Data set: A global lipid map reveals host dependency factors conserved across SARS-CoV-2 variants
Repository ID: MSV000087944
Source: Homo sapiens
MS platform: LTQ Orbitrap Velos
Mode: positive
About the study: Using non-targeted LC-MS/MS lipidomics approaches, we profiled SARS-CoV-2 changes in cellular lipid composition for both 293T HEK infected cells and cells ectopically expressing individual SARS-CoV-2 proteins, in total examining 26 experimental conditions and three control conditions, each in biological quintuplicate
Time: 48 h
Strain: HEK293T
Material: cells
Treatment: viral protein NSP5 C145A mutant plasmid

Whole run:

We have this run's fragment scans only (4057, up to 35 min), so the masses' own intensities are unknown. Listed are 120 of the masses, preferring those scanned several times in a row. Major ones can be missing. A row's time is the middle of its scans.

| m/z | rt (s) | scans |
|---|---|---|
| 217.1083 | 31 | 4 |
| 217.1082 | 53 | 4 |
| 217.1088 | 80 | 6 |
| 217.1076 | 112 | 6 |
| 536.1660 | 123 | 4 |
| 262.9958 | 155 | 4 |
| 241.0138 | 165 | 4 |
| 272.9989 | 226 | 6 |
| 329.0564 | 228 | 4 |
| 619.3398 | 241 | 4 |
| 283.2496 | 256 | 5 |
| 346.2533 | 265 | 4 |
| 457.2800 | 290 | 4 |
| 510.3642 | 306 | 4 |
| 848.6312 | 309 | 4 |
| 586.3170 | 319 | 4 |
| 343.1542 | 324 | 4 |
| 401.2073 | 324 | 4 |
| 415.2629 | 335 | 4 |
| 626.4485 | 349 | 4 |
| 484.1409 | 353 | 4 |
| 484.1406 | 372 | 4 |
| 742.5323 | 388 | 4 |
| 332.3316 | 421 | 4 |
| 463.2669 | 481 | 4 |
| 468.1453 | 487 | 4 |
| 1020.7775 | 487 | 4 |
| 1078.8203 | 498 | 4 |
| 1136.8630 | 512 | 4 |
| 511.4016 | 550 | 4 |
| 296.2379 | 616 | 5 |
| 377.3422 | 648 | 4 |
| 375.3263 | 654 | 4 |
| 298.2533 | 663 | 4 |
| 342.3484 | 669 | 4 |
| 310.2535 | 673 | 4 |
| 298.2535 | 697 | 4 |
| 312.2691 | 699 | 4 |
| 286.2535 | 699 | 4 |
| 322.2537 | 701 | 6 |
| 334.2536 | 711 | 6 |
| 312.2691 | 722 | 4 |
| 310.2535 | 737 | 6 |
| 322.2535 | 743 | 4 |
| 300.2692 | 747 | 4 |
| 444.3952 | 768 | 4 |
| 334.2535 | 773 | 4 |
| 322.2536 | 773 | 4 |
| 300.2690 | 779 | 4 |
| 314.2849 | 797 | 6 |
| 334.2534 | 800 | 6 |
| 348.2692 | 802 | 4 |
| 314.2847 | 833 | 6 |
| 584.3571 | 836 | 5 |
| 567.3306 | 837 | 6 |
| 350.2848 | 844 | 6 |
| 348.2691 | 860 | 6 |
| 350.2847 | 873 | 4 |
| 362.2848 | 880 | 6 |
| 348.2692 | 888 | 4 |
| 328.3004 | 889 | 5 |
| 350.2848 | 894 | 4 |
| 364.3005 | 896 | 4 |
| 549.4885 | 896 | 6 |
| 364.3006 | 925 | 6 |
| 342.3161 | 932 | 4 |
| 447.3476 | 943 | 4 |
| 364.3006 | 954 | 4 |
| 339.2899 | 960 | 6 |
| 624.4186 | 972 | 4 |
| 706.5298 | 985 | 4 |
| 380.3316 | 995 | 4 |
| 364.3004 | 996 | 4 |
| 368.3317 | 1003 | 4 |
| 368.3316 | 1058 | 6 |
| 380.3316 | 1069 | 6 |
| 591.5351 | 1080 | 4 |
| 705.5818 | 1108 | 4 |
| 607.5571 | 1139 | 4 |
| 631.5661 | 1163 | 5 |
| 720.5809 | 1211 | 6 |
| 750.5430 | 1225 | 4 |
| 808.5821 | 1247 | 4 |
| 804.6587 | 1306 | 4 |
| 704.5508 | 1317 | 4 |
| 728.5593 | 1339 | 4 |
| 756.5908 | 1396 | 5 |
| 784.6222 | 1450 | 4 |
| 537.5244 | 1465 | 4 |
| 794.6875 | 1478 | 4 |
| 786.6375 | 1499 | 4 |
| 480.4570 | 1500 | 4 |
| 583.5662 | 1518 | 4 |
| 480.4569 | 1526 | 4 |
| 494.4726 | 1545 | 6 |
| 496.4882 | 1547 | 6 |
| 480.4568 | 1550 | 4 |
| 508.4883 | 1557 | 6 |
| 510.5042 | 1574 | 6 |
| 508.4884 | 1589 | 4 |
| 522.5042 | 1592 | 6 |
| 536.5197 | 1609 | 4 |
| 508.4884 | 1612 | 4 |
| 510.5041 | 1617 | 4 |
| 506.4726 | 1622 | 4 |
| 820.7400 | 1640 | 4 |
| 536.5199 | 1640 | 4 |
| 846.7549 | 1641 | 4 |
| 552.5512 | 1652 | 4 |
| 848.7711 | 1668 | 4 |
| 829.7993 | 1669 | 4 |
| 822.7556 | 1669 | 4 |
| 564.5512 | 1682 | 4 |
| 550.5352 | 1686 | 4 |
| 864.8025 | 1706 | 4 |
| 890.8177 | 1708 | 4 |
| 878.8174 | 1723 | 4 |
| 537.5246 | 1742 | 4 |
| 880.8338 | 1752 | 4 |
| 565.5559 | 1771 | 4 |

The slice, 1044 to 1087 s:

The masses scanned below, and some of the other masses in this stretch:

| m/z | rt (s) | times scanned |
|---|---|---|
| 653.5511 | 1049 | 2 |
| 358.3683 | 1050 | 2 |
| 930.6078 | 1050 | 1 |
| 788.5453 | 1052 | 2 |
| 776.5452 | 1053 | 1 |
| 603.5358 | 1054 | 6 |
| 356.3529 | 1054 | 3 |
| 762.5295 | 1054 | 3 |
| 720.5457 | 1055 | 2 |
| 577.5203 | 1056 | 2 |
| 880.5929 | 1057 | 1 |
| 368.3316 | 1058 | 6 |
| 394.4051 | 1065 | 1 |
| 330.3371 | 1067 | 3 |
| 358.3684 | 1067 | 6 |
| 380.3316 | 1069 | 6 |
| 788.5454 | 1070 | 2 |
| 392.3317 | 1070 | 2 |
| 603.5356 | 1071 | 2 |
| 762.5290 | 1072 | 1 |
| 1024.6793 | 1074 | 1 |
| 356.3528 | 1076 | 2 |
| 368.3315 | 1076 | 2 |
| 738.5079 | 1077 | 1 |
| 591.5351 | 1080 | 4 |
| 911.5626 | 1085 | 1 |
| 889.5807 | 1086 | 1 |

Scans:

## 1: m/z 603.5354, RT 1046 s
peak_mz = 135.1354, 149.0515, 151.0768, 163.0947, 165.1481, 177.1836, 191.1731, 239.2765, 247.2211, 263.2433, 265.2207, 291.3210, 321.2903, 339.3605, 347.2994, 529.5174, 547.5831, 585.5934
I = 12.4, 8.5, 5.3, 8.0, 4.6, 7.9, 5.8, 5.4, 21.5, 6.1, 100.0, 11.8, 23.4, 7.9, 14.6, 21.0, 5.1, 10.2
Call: Tentative composition C39H71O4+. This scan alone may not settle the call. Some main peaks are unassigned, so the spectrum may be mixed.

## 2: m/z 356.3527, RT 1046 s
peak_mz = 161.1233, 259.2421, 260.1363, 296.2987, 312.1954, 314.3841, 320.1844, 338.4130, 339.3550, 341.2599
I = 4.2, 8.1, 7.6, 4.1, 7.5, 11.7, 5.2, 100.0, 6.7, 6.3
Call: Composition C22H46NO2+; not identified further. Some main peaks are unassigned, so the spectrum may be mixed.

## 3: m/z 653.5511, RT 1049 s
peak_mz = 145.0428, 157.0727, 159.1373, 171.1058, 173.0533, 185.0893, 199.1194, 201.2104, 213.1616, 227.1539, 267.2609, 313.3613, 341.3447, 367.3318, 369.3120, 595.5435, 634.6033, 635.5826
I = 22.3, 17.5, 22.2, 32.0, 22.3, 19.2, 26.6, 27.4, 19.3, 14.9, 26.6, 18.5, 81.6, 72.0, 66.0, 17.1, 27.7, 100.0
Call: Composition C43H73O4+; not identified further. This scan alone may not settle the call. Some main peaks are unassigned, so the spectrum may be mixed.

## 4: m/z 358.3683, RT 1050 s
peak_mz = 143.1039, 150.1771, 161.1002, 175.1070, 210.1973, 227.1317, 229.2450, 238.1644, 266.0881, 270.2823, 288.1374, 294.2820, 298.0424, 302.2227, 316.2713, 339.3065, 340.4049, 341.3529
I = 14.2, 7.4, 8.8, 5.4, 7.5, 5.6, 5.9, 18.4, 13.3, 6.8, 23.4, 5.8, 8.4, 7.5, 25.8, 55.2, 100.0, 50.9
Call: Tentative composition C22H48NO2+.

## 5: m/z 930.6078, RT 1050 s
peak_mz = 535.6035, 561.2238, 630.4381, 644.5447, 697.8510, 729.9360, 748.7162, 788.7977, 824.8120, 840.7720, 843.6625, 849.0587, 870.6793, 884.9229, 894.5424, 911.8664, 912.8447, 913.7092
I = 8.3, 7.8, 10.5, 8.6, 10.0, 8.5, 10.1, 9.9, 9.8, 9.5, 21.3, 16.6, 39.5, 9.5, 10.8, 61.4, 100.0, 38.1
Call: Tentative composition C49H89NO13P+. Some main peaks are unassigned, so the spectrum may be mixed.

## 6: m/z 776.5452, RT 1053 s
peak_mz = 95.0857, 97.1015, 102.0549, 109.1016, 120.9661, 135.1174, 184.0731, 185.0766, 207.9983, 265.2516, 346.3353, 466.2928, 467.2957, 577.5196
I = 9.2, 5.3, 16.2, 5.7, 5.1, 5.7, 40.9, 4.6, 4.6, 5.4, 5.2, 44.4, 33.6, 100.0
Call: Ion C41H79NO10P+, likely [M+H]+ of C41H78NO10P; structure open. Estimated probability 0.88.
Chance of each structure for C41H78NO10P [M+H]+:
CCCCCCCCC=CCCCCCCCC(=O)OC(COC(=O)CCCCCCCCCCCCCCC)COP(=O)(O)OCCNCC(=O)O: 44%
none of these: 56%
Annotated peaks:
95.0857: C7H11+
97.1015: C7H13+
102.0549: C4H8NO2+
109.1016: C8H13+
135.1174: C10H15+
184.0731: C5H15NO4P+
466.2928: C22H45NO7P+
577.5196: C37H69O4+ (loss of C4H10NO6P)

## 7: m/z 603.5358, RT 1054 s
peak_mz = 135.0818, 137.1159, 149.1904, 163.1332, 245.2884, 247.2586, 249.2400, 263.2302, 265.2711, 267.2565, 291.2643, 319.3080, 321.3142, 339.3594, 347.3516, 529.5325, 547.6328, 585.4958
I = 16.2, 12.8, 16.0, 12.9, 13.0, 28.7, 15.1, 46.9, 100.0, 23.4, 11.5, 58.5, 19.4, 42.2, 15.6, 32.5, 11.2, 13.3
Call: Tentative composition C39H71O4+. Some main peaks are unassigned, so the spectrum may be mixed.

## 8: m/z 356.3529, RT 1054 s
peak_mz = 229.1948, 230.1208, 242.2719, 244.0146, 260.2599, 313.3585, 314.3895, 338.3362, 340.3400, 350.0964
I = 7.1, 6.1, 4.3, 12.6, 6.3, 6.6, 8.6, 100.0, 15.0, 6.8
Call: Tentative composition C22H46NO2+. Some main peaks are unassigned, so the spectrum may be mixed.

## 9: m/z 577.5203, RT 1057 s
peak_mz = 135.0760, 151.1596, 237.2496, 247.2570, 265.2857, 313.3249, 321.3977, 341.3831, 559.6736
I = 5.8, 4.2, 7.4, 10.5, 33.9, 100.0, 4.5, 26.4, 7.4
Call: Tentative composition C37H69O4+. This scan alone may not settle the call. Some main peaks are unassigned, so the spectrum may be mixed.

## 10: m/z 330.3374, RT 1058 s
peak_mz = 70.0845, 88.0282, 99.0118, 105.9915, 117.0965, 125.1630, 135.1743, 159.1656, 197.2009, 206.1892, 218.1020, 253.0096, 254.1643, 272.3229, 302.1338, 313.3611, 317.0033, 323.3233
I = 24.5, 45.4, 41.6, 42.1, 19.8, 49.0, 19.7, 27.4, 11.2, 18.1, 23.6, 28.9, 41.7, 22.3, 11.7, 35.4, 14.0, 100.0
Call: Tentative composition C20H44NO2+. Some main peaks are unassigned, so the spectrum may be mixed.

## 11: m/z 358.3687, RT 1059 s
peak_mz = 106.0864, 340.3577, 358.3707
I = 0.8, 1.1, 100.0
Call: Composition C22H48NO2+; not identified further. Estimated probability 1.00.
Annotated peaks:
106.0864: C4H12NO2+
340.3577: C22H46NO+ (loss of H2O)
358.3707: C22H48NO2+ (precursor)

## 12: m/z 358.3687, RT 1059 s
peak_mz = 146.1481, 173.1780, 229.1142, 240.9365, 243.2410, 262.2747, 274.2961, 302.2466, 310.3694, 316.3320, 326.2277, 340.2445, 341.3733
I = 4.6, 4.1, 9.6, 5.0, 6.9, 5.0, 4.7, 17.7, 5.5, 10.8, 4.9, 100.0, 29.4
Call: Tentative composition C22H48NO2+. Some main peaks are unassigned, so the spectrum may be mixed.

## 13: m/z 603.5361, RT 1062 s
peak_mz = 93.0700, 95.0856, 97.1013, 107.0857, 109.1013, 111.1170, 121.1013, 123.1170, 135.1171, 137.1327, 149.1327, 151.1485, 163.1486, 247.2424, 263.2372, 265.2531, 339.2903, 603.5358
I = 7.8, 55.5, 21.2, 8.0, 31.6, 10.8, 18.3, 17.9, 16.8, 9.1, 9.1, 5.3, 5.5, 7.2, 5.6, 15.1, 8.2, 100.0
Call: Ion C39H71O4+, likely [M+H-H2O]+ of C39H72O5; structure open. Estimated probability 0.91.
Annotated peaks:
93.0700: C7H9+
95.0856: C7H11+
97.1013: C7H13+
107.0857: C8H11+
109.1013: C8H13+
111.1170: C8H15+
121.1013: C9H13+
123.1170: C9H15+
135.1171: C10H15+
137.1327: C10H17+
149.1327: C11H17+
151.1485: C11H19+
163.1486: C12H19+
247.2424: C18H31+
263.2372: C18H31O+
265.2531: C18H33O+
339.2903: C21H39O3+
603.5358: C39H71O4+ (precursor)

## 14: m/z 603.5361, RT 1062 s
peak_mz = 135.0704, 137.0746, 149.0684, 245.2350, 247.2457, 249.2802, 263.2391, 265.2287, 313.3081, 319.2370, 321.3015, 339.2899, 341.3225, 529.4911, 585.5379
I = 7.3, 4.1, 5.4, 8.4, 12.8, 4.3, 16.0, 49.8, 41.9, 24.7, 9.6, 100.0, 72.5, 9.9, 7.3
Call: Tentative composition C39H71O4+.

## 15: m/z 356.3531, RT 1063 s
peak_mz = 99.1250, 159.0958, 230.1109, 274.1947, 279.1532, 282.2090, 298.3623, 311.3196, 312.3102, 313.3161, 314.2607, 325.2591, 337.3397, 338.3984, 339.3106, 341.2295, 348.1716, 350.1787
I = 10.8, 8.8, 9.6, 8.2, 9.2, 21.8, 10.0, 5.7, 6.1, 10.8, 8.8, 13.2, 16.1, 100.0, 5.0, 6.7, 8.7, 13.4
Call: Tentative composition C22H46NO2+. Some main peaks are unassigned, so the spectrum may be mixed.

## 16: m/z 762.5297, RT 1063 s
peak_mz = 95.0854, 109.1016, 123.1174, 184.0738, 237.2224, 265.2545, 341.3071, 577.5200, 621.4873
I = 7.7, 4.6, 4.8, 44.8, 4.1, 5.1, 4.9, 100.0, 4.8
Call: Level 3: PS 34:1 | C40H76NO10P | [M+H]+.
Annotated peaks:
95.0854: C7H11+
109.1016: C8H13+
123.1174: C9H15+
237.2224: C16H29O+
341.3071: C21H41O3+
577.5200: C37H69O4+ (loss of C3H8NO6P)
621.4873: C34H70O7P+ (loss of C6H7NO3)

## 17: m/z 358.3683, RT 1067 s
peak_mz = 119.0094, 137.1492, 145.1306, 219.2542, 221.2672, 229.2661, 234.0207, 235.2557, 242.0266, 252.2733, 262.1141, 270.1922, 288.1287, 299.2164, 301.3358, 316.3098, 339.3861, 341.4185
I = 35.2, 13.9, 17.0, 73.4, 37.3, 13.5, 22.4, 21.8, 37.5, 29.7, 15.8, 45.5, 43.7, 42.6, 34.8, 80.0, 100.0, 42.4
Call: Tentative composition C22H48NO2+.

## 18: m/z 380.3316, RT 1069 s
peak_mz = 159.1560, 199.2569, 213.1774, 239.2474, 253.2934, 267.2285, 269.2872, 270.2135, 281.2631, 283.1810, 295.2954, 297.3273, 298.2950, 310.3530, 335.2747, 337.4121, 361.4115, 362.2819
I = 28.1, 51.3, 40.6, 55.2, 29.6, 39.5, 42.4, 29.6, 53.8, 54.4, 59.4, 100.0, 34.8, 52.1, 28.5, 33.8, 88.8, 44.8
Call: Mass differences fit C2H7N to 335.2747.

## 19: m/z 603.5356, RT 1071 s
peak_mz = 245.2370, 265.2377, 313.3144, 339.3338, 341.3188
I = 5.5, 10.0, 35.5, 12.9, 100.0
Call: Tentative composition C39H71O4+. This scan alone may not settle the call.

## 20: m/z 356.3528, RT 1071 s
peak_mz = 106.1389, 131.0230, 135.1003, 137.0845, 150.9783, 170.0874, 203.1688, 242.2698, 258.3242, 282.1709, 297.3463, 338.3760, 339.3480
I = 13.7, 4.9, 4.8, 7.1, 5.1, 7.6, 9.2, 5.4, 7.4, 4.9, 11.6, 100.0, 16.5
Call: Tentative composition C22H46NO2+. Some main peaks are unassigned, so the spectrum may be mixed.

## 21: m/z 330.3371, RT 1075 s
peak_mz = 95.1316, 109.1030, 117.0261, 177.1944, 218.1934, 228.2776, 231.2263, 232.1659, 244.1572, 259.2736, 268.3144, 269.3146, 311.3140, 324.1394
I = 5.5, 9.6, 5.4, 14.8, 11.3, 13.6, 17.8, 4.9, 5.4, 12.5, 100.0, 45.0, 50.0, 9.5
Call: Composition C20H44NO2+; not identified further. Some main peaks are unassigned, so the spectrum may be mixed.

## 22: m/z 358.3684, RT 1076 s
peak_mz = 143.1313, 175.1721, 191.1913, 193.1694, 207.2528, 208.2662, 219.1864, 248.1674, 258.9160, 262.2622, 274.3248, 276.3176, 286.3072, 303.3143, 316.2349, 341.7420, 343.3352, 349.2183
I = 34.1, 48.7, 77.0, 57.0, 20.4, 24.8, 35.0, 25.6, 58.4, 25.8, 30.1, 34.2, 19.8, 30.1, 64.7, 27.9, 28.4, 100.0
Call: Tentative composition C22H48NO2+. Some main peaks are unassigned, so the spectrum may be mixed.

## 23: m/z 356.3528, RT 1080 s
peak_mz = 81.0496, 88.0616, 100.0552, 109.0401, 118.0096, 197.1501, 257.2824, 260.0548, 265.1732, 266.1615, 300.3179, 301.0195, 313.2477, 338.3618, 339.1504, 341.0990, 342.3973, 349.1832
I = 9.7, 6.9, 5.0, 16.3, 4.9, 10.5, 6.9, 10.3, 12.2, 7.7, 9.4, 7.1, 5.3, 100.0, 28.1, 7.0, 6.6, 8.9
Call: Tentative composition C22H46NO2+. Some main peaks are unassigned, so the spectrum may be mixed.

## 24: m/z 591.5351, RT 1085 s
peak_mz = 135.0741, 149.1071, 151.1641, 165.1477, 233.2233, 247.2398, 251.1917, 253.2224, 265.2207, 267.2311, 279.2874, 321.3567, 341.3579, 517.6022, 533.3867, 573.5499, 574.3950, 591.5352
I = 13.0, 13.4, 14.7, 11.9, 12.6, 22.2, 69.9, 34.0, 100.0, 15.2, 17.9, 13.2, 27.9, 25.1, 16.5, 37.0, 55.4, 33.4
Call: Tentative composition C38H71O4+. This scan alone may not settle the call. Some main peaks are unassigned, so the spectrum may be mixed.

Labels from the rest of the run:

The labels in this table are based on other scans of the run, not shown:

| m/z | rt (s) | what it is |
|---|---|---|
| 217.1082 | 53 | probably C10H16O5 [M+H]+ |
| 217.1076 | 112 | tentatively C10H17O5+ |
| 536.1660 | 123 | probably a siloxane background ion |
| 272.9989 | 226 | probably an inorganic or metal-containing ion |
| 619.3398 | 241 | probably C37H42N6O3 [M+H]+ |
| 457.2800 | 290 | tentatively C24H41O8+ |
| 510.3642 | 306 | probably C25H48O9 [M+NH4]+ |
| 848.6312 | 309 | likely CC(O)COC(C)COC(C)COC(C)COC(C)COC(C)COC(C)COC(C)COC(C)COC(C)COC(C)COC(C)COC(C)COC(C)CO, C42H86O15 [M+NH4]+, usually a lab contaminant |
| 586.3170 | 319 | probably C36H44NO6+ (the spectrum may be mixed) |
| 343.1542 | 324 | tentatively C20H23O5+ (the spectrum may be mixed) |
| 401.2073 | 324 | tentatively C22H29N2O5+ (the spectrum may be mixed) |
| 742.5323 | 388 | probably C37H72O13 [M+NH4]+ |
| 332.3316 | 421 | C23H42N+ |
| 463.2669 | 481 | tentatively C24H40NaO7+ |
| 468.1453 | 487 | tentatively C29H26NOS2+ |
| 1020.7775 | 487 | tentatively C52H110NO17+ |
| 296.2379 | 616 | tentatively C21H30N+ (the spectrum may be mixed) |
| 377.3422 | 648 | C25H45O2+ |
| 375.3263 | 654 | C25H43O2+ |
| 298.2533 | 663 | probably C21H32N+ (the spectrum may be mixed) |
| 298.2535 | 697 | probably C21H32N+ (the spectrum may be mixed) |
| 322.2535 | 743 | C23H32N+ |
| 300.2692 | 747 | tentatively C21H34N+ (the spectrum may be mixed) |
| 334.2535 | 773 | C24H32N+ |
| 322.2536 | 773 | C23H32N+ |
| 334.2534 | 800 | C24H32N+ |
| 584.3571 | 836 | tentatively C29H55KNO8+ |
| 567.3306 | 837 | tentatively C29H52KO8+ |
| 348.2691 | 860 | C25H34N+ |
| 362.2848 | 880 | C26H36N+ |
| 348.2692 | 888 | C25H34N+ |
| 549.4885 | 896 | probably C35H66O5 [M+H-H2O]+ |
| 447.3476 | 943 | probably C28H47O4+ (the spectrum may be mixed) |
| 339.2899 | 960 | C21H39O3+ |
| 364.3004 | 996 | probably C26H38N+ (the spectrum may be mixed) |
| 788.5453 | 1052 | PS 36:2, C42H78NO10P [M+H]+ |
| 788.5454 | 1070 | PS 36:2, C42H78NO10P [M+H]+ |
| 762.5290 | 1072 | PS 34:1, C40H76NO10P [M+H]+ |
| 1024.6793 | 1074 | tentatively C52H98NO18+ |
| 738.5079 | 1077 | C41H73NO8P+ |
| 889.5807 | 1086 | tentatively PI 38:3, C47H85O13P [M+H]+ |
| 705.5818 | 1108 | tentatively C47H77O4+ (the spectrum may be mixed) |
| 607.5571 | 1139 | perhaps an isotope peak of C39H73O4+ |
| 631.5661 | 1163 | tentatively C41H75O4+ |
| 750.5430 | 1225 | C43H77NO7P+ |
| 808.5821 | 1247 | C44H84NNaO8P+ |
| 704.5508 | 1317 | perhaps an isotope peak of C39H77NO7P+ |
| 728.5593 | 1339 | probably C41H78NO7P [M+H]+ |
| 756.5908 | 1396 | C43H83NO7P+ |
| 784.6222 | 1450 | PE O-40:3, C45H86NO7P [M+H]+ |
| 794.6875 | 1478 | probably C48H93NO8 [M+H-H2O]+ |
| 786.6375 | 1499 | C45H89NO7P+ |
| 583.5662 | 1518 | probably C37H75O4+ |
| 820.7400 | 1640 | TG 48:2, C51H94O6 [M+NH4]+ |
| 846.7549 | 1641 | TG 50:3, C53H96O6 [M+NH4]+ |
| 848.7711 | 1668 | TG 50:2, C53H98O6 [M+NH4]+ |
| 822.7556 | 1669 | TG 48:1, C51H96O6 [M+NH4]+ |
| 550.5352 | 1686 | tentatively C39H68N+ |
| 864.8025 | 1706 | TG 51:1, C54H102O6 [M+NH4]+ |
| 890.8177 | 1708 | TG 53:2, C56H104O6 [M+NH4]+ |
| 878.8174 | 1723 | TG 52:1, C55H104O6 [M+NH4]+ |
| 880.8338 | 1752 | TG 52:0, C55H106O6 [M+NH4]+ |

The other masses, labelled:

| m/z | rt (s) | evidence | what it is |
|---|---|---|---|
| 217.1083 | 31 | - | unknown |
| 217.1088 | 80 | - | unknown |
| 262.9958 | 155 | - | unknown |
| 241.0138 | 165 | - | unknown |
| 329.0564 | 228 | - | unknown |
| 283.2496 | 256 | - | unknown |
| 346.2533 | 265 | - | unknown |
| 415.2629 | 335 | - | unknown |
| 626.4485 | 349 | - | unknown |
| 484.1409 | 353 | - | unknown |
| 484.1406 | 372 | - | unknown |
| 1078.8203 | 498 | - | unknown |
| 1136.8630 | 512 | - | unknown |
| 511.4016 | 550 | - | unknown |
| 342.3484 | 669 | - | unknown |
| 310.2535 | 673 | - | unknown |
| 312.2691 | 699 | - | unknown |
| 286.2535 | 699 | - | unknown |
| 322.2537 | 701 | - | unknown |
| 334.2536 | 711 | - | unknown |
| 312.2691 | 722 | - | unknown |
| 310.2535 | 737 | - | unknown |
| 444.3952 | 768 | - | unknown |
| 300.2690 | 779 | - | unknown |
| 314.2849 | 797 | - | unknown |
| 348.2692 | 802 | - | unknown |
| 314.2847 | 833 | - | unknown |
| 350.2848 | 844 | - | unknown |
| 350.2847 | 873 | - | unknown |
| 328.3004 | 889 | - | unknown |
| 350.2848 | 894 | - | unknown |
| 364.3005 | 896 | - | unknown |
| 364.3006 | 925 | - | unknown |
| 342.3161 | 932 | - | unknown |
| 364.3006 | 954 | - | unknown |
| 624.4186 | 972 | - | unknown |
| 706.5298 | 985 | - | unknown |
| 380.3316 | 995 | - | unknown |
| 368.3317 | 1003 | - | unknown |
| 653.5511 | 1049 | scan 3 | probably C43H73O4+ (the spectrum may be mixed) |
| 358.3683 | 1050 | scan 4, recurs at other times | tentatively C22H48NO2+ (perhaps background, or a peak's tail) |
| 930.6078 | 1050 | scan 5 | tentatively C49H89NO13P+ (the spectrum may be mixed) |
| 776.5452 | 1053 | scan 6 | probably C41H78NO10P [M+H]+ |
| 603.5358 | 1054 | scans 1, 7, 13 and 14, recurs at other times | probably C39H72O5 [M+H-H2O]+ (perhaps background, or a peak's tail) |
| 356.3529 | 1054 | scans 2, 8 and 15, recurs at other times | probably C22H46NO2+ (the spectrum may be mixed) (perhaps background, or a peak's tail) |
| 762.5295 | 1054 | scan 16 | PS 34:1, C40H76NO10P [M+H]+ |
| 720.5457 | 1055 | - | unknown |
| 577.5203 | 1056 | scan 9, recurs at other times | tentatively C37H69O4+ (the spectrum may be mixed) (perhaps background, or a peak's tail) |
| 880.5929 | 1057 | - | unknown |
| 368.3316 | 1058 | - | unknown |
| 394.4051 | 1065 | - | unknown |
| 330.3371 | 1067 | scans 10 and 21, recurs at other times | tentatively C20H44NO2+ (the spectrum may be mixed) (perhaps background, or a peak's tail) |
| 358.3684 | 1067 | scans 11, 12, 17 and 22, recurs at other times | C22H48NO2+ (perhaps background, or a peak's tail) |
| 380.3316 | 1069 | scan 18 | unknown |
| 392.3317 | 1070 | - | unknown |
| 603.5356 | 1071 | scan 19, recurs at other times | tentatively C39H71O4+ (perhaps background, or a peak's tail) |
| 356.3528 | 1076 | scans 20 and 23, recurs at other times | tentatively C22H46NO2+ (the spectrum may be mixed) (perhaps background, or a peak's tail) |
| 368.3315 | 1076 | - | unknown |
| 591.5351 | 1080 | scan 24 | tentatively C38H71O4+ (the spectrum may be mixed) |
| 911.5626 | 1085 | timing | probably [M+Na]+ of the molecule that gives 889.5807 (tentatively PI 38:3) |
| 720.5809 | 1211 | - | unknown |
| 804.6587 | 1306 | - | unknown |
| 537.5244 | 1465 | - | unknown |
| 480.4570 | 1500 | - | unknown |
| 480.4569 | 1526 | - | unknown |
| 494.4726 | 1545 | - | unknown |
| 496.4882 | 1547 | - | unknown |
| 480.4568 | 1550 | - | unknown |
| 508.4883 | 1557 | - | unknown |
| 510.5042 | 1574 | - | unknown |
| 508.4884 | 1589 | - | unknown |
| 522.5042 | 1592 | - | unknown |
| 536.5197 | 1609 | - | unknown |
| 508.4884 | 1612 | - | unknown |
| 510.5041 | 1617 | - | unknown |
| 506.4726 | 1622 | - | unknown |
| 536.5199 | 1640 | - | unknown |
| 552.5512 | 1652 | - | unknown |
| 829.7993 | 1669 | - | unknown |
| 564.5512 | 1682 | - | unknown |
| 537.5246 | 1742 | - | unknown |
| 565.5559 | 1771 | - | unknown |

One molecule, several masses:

- At 1086 s, 2 masses probably come from one molecule, tentatively PI 38:3 (C47H85O13P): 889.5807 [M+H]+ and 911.5626 [M+Na]+.